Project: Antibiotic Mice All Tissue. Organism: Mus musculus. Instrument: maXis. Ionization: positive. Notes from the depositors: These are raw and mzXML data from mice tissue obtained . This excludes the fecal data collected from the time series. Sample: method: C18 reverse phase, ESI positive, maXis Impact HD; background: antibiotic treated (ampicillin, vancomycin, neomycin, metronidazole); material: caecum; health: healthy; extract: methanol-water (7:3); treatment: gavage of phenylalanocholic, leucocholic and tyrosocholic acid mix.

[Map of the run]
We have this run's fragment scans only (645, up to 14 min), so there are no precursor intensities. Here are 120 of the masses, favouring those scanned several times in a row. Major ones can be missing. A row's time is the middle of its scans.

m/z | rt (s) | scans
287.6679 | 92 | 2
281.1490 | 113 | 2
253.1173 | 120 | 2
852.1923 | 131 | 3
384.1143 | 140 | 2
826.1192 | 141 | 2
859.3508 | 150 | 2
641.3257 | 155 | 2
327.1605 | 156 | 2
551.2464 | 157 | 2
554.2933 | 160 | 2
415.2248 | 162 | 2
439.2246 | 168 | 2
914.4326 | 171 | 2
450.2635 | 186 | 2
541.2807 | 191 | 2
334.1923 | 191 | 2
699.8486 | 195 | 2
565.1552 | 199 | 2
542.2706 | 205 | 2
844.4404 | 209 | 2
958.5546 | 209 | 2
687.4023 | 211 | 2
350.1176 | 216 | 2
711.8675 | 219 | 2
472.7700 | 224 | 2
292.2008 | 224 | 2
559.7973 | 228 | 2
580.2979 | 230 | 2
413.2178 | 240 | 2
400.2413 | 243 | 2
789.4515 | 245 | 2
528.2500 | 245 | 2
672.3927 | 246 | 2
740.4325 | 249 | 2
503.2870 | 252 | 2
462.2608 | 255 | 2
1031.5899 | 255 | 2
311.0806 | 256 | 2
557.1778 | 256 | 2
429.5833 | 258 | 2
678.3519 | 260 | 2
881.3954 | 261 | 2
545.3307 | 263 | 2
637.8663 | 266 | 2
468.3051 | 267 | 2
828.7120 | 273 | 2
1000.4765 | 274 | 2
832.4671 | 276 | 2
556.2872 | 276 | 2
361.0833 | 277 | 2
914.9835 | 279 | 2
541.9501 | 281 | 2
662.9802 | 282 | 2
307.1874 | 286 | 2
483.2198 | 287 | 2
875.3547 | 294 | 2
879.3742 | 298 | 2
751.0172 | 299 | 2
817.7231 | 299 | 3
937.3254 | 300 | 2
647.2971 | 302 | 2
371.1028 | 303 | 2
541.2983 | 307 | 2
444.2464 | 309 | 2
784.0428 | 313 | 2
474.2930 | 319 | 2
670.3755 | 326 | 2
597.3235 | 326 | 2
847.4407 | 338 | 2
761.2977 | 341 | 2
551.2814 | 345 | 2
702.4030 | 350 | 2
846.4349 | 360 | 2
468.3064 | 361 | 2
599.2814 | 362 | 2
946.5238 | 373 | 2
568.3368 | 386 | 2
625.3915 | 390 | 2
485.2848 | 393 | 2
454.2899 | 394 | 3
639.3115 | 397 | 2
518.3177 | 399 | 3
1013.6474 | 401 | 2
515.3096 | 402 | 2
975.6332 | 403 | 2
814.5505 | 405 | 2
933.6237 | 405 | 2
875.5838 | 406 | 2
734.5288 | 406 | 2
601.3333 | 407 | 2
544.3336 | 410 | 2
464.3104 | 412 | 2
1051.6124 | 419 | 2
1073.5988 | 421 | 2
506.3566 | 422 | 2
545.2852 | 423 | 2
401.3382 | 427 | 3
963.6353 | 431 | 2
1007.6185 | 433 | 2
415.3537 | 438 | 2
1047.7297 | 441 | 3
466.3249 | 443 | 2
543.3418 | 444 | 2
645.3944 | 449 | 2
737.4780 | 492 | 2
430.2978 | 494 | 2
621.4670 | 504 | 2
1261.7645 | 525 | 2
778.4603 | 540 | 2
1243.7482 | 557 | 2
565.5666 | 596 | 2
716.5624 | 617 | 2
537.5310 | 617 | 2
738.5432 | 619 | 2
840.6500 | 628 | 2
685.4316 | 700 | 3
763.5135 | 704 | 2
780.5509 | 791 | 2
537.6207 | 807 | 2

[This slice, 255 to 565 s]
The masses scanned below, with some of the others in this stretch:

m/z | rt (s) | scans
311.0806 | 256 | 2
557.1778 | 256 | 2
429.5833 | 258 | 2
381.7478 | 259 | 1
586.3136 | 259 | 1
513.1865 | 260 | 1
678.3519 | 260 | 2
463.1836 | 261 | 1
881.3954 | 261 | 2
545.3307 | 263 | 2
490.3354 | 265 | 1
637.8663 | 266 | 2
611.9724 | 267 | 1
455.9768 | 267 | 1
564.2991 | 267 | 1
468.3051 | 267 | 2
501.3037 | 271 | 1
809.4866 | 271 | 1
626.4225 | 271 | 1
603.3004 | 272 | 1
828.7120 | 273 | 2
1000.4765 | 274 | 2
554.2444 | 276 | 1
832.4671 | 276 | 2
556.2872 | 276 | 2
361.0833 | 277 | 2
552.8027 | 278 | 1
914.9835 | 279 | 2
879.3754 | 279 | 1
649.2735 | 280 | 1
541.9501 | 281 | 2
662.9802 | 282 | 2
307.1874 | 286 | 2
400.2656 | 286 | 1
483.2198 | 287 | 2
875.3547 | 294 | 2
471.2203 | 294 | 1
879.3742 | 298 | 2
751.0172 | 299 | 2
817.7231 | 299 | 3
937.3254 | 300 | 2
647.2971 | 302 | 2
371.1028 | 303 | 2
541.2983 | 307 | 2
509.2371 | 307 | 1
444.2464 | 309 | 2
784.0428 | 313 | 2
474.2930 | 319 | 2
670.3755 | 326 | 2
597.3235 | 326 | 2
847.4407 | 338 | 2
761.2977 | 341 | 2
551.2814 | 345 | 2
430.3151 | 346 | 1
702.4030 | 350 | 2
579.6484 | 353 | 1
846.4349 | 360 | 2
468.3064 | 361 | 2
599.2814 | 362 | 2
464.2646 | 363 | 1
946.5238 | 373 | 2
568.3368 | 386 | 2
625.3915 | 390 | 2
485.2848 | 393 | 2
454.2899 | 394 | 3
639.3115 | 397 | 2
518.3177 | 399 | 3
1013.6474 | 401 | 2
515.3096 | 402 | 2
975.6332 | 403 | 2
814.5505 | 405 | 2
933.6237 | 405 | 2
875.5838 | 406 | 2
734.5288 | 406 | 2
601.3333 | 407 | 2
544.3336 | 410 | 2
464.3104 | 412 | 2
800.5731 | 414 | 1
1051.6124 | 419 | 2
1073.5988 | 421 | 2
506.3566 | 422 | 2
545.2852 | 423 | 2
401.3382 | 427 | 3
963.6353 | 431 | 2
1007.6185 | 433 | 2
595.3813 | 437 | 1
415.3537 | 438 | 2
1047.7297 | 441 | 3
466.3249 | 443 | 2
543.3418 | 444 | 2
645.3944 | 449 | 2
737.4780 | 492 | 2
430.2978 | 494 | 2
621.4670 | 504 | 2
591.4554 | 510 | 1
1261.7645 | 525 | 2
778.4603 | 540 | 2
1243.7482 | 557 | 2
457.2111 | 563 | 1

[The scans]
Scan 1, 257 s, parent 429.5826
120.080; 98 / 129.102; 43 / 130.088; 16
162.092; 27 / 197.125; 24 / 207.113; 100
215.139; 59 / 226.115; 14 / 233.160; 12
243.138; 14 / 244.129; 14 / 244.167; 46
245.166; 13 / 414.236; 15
Unknown.

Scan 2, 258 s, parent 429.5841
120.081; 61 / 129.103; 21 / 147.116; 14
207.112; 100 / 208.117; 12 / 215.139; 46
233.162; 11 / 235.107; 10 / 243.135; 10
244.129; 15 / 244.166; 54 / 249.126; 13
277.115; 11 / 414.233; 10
By mass alone: 147.116 C11H15+.

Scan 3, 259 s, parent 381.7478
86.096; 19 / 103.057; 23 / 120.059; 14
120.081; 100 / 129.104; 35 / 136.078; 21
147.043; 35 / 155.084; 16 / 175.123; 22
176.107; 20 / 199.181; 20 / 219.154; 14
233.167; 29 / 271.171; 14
By mass alone: 155.084 C12H11+, 86.096 C5H12N+.

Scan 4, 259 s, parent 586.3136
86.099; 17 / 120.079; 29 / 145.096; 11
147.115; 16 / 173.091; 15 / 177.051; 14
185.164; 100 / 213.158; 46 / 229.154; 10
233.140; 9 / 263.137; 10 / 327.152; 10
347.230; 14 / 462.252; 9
By mass alone: 145.096 C6H13N2O2+.

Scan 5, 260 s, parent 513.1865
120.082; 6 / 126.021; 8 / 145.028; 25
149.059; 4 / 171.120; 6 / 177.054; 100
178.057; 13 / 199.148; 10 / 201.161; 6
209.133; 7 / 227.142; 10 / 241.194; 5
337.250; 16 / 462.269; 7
Ranked ion formulas (unconfirmed): C27H33N2O4S2+, score 0.10.

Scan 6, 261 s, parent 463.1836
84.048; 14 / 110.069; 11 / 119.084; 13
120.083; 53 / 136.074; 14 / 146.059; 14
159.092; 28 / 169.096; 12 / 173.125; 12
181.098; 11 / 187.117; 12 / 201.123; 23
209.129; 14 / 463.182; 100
Ion formula C24H28N2NaO6+; adduct and structure open. (p = 0.94). Class: Cinnamic acids and derivatives. This ion alone may not settle the call.
Assigned peaks:
- 463.182 C24H28N2NaO6+ precursor
- 169.096 C8H13N2O2+
- 146.059 C9H8NO+
- 136.074 C8H10NO+
- 119.084 C9H11+

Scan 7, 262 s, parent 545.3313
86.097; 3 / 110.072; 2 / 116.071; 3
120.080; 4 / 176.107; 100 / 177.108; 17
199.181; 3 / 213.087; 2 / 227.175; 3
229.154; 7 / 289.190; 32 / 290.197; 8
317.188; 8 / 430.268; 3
Ion C29H45N4O6+, likely [M+H]+ of C29H44N4O6; structure open. (p = 0.76).
Assigned peaks:
- 289.190 C17H25N2O2+
- 229.154 C11H21N2O3+
- 176.107 C11H14NO+

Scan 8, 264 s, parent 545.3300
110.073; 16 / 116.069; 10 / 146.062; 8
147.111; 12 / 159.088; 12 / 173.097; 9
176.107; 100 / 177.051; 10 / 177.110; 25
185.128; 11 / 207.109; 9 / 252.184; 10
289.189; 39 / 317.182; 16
Ion C29H45N4O6+, likely [M+H]+ of C29H44N4O6; structure open. This scan alone may not settle the call. (p = 0.72).
Assigned peaks:
- 289.189 C17H25N2O2+
- 185.128 C9H17N2O2+
- 177.051 C8H7N3O2+•
- 176.107 C11H14NO+
- 116.069 C5H10NO2+

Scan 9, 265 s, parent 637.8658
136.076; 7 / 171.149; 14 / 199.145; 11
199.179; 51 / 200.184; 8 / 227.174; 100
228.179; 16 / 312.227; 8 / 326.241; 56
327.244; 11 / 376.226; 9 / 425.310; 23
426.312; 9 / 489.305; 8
By mass alone: 171.149 C9H19N2O+, 136.076 C8H10NO+.

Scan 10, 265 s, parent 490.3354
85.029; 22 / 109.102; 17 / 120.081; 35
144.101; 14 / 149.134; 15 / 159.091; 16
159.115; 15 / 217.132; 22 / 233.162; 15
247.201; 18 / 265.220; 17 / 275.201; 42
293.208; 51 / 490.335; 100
By mass alone: 159.091 C10H11N2+, 85.029 C4H5O2+.

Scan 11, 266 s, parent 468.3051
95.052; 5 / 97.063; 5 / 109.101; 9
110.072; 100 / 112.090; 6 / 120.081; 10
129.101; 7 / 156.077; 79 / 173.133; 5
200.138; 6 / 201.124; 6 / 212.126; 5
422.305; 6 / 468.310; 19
Ion C24H42N3O6+, likely [M+H]+ of C24H41N3O6; structure open. (p = 0.76).
Ranked candidates for C24H41N3O6 [M+H]+:
- CCCCCCCCC1OOC(CCCCCCCC(=O)NC(Cc2cnc[nH]2)C(=O)O)O1 (in silico), p=13%
- none of these, p=87%
Assigned peaks:
- 212.126 C11H18NO3+
- 200.138 C9H18N3O2+
- 173.133 C13H17+
- 156.077 C6H10N3O2+
- 129.101 C6H13N2O+
- 110.072 C5H8N3+
- 109.101 C8H13+
- 97.063 C6H9O+

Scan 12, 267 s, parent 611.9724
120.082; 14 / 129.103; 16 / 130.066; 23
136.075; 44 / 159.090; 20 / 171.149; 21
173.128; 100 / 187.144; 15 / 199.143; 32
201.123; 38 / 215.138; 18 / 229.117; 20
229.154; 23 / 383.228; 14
By mass alone: 159.090 C10H11N2+.

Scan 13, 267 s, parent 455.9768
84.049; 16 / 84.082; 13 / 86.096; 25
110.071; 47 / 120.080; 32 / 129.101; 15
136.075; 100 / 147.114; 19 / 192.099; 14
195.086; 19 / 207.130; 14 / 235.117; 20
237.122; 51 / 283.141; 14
By mass alone: 86.096 C5H12N+.

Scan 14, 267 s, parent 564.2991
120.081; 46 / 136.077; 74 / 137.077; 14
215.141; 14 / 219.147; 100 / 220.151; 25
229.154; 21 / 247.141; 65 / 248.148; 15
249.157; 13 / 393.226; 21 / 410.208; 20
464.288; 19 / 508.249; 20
Ion formula probably C27H42N5O8+. This scan alone may not settle the call. (p = 0.80).
Assigned peaks:
- 464.288 C25H40N2O6+•
- 393.226 C22H33O6+ (C5H9N5O2 lost)
- 249.157 C14H21N2O2+
- 229.154 C11H21N2O3+
- 219.147 C13H19N2O+

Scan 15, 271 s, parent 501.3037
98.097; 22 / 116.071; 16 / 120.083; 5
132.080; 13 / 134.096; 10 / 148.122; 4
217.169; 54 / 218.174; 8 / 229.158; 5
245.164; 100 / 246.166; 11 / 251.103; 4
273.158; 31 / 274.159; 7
By mass alone: 134.096 C9H12N+, 132.080 C9H10N+, 116.071 C5H10NO2+.

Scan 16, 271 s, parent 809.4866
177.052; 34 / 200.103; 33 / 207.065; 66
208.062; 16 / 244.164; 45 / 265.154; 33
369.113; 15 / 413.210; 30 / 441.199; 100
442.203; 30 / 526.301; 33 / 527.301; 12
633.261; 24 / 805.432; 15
No annotation.

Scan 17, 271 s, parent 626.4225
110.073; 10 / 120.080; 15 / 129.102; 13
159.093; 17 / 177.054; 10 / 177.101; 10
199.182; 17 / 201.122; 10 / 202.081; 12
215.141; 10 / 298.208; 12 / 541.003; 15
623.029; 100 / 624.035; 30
By mass alone: 129.102 C6H13N2O+.

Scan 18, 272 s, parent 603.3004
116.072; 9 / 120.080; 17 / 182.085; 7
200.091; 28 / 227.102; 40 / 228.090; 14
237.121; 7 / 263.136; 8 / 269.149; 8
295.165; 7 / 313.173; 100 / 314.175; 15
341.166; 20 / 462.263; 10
Ion C30H43N4O9+, likely [M+H]+ of C30H42N4O9; structure open. This scan alone may not settle the call. (p = 0.86).
Assigned peaks:
- 462.263 C29H36NO4+ (CH7N3O5 lost)
- 341.166 C11H25N4O8+
- 313.173 C15H25N2O5+
- 295.165 C15H23N2O4+
- 269.149 C13H21N2O4+
- 263.136 C14H19N2O3+
- 237.121 C12H17N2O3+
- 228.090 C13H12N2O2+•
- 227.102 C10H15N2O4+
- 200.091 C9H14NO4+

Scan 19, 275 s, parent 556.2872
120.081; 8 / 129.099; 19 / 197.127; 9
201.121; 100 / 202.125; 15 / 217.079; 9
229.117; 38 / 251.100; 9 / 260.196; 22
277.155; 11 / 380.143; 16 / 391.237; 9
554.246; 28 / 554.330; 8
No confident match or formula.

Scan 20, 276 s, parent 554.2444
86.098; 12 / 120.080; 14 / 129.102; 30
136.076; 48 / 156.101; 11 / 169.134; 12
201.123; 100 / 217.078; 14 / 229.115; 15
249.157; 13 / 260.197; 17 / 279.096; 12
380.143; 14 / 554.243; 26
By mass alone: 169.134 C9H17N2O+, 129.102 C6H13N2O+.

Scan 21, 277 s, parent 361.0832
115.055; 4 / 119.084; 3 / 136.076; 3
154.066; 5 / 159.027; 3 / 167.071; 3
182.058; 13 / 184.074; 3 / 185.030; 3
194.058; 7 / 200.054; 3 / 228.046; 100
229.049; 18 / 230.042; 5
Ion C17H17N2O5S+, likely [M+H]+ of C17H16N2O5S; structure open. (p = 0.77).
Assigned peaks:
- 230.042 C12H8NO4+ (C5H9NOS lost)
- 228.046 C13H10NOS+ (C4H7NO4 lost)
- 194.058 C13H8NO+ (C4H9NO4S lost)
- 182.058 C12H8NO+ (C5H9NO4S lost)

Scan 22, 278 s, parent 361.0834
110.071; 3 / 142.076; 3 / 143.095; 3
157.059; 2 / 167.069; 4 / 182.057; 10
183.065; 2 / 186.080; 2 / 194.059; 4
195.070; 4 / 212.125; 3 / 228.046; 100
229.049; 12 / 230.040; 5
Ion C17H17N2O5S+, likely [M+H]+ of C17H16N2O5S; structure open. (p = 0.77).
Assigned peaks:
- 228.046 C13H10NOS+ (C4H7NO4 lost)
- 194.059 C13H8NO+ (C4H9NO4S lost)
- 182.057 C9H10O4+•
- 167.069 C9H11O3+ (C8H6N2O2S lost)

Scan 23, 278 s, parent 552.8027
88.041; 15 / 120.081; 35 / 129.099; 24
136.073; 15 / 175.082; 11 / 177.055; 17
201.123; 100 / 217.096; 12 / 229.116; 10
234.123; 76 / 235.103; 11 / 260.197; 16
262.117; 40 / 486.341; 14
Not annotated.

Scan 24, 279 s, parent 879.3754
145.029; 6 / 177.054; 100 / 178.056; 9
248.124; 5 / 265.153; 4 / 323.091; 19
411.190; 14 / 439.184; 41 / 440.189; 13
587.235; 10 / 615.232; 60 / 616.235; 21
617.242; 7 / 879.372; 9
Ion C48H55N4O12+, likely [M+H]+ of C48H54N4O12; structure open. (p = 0.73).
Assigned peaks:
- 879.372 C48H55N4O12+ precursor
- 439.184 C24H27N2O6+
- 265.153 C14H21N2O3+
- 177.054 C10H9O3+
- 145.029 C9H5O2+

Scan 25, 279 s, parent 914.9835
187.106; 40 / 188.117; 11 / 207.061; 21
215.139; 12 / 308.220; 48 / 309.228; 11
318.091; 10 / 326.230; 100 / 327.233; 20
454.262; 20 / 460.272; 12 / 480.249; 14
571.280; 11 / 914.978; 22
Unassigned.

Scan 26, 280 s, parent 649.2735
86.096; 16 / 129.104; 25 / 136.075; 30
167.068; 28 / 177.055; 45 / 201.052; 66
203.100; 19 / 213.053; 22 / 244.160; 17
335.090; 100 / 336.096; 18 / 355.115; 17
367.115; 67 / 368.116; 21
Ion C35H41N2O10+, likely [M+H]+ of C35H40N2O10; structure open. This scan alone may not settle the call. (p = 0.79).
Assigned peaks:
- 367.115 C21H19O6+
- 355.115 C20H19O6+
- 336.096 C20H16O5+•
- 335.090 C20H15O5+
- 213.053 C13H9O3+
- 203.100 C8H15N2O4+
- 201.052 C12H9O3+
- 177.055 C10H9O3+
- 167.068 C9H11O3+
- 136.075 C8H10NO+
- 86.096 C5H12N+

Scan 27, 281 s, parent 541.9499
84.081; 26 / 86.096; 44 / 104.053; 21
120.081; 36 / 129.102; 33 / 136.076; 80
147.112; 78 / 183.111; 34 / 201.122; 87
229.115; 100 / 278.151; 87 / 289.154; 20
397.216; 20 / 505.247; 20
By mass alone: 86.096 C5H12N+, 84.081 C5H10N+.

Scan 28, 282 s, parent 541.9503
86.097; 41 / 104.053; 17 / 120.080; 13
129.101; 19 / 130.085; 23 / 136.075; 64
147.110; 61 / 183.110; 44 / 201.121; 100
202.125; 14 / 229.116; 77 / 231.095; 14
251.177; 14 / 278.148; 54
By mass alone: 86.097 C5H12N+.

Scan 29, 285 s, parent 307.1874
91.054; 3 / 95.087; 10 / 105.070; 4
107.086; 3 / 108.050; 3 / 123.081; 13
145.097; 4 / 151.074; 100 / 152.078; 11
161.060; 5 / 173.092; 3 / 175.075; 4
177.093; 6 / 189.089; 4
Ion C18H27O4+, likely [M+H]+ of C18H26O4; structure open. This scan alone may not settle the call. (p = 0.73).
Ranked candidates for C18H26O4 [M+H]+:
- 5'-Carboxy-gamma-chromanol, Cc1c(O)cc2c(c1C)OC(C)(CCCC(C)C(=O)O)CC2, p=28%
- none of these, p=72%
Assigned peaks:
- 189.089 C12H13O2+ (C6H14O2 lost)
- 151.074 C9H11O2+ (C9H16O2 lost)
- 105.070 C8H9+

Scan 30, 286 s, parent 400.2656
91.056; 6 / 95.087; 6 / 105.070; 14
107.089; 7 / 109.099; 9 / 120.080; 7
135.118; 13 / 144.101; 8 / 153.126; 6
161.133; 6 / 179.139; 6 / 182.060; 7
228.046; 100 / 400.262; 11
Ion formula probably C21H38NO6+. This scan alone may not settle the call. Much of the strong signal is not assigned to this ion.

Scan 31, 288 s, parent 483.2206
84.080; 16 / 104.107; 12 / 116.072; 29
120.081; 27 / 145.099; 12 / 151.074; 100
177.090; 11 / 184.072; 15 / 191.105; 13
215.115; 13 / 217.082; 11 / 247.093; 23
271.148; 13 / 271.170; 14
By mass alone: 104.107 C5H14NO+, 84.080 C5H10N+.

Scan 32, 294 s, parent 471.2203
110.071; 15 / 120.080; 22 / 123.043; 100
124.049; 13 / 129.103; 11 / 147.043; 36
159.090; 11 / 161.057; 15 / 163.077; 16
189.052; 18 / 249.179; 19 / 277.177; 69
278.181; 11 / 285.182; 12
Unknown.

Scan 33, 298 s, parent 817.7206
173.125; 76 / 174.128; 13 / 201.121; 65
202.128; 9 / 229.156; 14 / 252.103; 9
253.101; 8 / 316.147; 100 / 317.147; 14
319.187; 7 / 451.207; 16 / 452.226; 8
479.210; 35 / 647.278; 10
No annotation.

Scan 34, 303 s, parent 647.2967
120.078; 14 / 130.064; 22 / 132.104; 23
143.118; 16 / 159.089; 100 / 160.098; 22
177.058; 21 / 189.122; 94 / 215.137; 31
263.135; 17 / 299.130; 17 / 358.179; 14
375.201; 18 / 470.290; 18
By mass alone: 143.118 C7H15N2O+. Ranked ion formulas (unconfirmed): C32H42F3N6O3S+, score 0.21.

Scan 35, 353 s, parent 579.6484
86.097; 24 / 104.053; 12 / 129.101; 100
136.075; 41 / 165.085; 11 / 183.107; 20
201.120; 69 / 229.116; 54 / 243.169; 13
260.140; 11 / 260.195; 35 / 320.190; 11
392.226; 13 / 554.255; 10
By mass alone: 86.097 C5H12N+.

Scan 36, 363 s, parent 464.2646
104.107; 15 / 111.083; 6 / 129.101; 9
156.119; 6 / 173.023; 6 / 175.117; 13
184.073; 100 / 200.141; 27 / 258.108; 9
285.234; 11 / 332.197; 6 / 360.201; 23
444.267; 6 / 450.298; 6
By mass alone: 104.107 C5H14NO+.

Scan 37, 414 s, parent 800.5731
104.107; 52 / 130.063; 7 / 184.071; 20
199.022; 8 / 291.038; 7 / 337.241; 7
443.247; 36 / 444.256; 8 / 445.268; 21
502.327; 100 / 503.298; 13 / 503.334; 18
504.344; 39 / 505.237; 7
By mass alone: 104.107 C5H14NO+.

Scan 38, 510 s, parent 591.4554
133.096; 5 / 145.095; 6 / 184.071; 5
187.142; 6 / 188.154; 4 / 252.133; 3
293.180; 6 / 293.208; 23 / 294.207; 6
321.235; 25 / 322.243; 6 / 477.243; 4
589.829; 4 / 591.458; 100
By mass alone: 145.095 C6H13N2O2+, 133.096 C5H13N2O2+.

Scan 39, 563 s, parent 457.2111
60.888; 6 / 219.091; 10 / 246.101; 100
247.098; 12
[M+H]+ of C29H24N6; best candidate, uncertain: Sudan Black B, CC1(C)Nc2cccc3c(N=Nc4ccc(N=Nc5ccccc5)c5ccccc45)ccc(c23)N1. This scan alone may not settle the call. (p = 0.57).
Ranked candidates for C29H24N6 [M+H]+:
- Sudan Black B, CC1(C)Nc2cccc3c(N=Nc4ccc(N=Nc5ccccc5)c5ccccc45)ccc(c23)N1, p=57%
- CC1(C)Nc2cccc3ccc(N=Nc4ccc(N=Nc5ccccc5)c5ccccc45)c(c23)N1, p=5%
- none of these, p=38%
Assigned peaks:
- 246.101 C16H12N3+
- 219.091 C15H11N2+

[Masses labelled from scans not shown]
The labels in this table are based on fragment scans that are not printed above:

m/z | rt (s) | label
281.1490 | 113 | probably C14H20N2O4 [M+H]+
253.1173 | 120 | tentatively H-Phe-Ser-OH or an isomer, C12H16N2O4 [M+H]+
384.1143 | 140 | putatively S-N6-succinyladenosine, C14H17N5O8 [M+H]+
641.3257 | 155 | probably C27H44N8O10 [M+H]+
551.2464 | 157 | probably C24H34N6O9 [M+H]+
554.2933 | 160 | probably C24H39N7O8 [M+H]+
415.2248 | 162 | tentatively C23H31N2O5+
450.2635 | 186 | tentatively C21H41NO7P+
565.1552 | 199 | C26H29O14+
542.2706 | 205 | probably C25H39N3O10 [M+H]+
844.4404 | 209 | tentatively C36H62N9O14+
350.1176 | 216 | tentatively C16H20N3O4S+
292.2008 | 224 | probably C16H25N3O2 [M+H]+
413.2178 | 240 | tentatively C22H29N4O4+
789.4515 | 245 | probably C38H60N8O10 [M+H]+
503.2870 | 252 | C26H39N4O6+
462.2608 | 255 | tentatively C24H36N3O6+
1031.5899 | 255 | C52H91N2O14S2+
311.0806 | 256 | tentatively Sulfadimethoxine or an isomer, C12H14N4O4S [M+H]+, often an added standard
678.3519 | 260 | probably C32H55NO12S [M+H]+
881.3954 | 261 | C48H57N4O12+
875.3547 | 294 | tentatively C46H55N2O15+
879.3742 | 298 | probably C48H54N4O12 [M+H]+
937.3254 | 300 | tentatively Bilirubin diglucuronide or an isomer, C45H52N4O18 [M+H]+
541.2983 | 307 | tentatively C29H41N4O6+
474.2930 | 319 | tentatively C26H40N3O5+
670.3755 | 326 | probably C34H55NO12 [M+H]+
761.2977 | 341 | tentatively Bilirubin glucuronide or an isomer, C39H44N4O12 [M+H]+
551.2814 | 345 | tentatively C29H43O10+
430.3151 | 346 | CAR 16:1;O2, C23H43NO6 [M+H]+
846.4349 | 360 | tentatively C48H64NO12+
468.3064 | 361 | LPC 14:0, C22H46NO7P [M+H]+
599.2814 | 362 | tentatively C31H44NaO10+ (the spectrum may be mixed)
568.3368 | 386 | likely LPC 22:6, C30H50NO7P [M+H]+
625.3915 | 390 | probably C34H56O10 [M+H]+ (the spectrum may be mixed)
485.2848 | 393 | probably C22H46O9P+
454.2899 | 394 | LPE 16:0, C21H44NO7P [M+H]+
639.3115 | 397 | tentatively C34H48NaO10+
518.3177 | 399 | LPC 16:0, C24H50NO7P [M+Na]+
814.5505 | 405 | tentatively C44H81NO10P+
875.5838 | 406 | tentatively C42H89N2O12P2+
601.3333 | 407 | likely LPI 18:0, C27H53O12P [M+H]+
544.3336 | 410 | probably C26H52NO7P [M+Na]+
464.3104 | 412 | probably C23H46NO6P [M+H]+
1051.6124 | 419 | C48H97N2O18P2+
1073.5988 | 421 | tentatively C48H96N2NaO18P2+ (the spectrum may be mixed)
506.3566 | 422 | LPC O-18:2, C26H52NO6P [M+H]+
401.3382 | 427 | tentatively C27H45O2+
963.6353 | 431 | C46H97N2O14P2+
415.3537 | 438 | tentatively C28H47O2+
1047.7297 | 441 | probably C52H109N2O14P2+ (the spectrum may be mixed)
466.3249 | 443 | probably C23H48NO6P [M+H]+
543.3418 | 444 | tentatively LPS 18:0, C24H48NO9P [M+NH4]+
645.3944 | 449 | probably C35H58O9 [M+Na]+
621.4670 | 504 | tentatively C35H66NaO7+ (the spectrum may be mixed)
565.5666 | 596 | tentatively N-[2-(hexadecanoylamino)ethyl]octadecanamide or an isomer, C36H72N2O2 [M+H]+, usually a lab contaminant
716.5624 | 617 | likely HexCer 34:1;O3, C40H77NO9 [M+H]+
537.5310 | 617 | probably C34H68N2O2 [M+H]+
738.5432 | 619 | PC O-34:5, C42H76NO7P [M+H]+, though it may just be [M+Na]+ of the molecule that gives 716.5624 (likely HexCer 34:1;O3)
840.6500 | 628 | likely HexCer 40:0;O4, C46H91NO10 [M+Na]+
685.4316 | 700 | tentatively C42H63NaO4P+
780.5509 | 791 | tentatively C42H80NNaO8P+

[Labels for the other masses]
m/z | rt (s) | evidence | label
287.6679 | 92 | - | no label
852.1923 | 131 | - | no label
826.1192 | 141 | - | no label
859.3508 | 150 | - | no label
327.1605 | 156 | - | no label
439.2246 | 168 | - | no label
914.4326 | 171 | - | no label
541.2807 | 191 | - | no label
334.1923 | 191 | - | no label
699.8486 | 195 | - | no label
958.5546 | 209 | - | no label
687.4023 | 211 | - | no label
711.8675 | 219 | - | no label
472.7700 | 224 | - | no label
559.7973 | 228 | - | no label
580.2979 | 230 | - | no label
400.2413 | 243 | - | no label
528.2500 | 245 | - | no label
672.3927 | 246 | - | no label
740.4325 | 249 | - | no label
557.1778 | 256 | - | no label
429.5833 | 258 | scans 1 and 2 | no label
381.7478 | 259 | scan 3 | no label
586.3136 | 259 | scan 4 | no label
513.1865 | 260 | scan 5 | no label
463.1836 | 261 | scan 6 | probably C24H28N2NaO6+
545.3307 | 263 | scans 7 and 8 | probably C29H44N4O6 [M+H]+
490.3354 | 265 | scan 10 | no label
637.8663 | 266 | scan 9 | no label
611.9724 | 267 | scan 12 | no label
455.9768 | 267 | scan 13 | no label
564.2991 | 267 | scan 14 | tentatively C27H42N5O8+
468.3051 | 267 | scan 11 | probably C24H41N3O6 [M+H]+
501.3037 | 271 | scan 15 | no label
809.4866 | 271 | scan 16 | no label
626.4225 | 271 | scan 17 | no label
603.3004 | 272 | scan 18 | probably C30H42N4O9 [M+H]+
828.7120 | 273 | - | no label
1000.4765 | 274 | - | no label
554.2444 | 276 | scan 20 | no label
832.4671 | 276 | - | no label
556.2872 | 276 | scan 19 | no label
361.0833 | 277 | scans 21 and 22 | probably C17H16N2O5S [M+H]+
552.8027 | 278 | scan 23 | no label
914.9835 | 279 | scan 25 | no label
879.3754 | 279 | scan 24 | probably C48H54N4O12 [M+H]+
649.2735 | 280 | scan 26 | probably C35H40N2O10 [M+H]+
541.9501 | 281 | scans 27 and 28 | no label
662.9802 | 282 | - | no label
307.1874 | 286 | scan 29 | probably C18H26O4 [M+H]+
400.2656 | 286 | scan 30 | tentatively C21H38NO6+ (the spectrum may be mixed)
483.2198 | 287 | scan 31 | no label
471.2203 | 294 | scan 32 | no label
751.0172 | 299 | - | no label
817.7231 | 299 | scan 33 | no label
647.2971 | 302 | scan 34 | no label
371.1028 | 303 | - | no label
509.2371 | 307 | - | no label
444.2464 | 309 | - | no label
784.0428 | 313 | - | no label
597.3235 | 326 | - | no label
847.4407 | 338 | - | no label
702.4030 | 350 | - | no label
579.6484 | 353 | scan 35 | no label
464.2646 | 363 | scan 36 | no label
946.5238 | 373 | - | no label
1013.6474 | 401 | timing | probably [2M+Na]+ of the molecule that gives 518.3177 (LPC 16:0)
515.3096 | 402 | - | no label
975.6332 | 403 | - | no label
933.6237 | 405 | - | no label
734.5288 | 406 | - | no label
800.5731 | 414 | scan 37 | no label
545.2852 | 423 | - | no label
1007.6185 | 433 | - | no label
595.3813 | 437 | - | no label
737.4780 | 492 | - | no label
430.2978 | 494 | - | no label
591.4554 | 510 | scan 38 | no label
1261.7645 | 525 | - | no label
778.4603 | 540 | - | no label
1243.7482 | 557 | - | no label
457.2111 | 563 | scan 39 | tentatively Sudan Black B, C29H24N6 [M+H]+, usually a lab contaminant
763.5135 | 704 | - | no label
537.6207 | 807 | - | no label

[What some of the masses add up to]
- At 399 s, 2 masses probably come from one molecule, LPC 16:0 (C24H50NO7P): 518.3177 [M+Na]+ and 1013.6474 [2M+Na]+.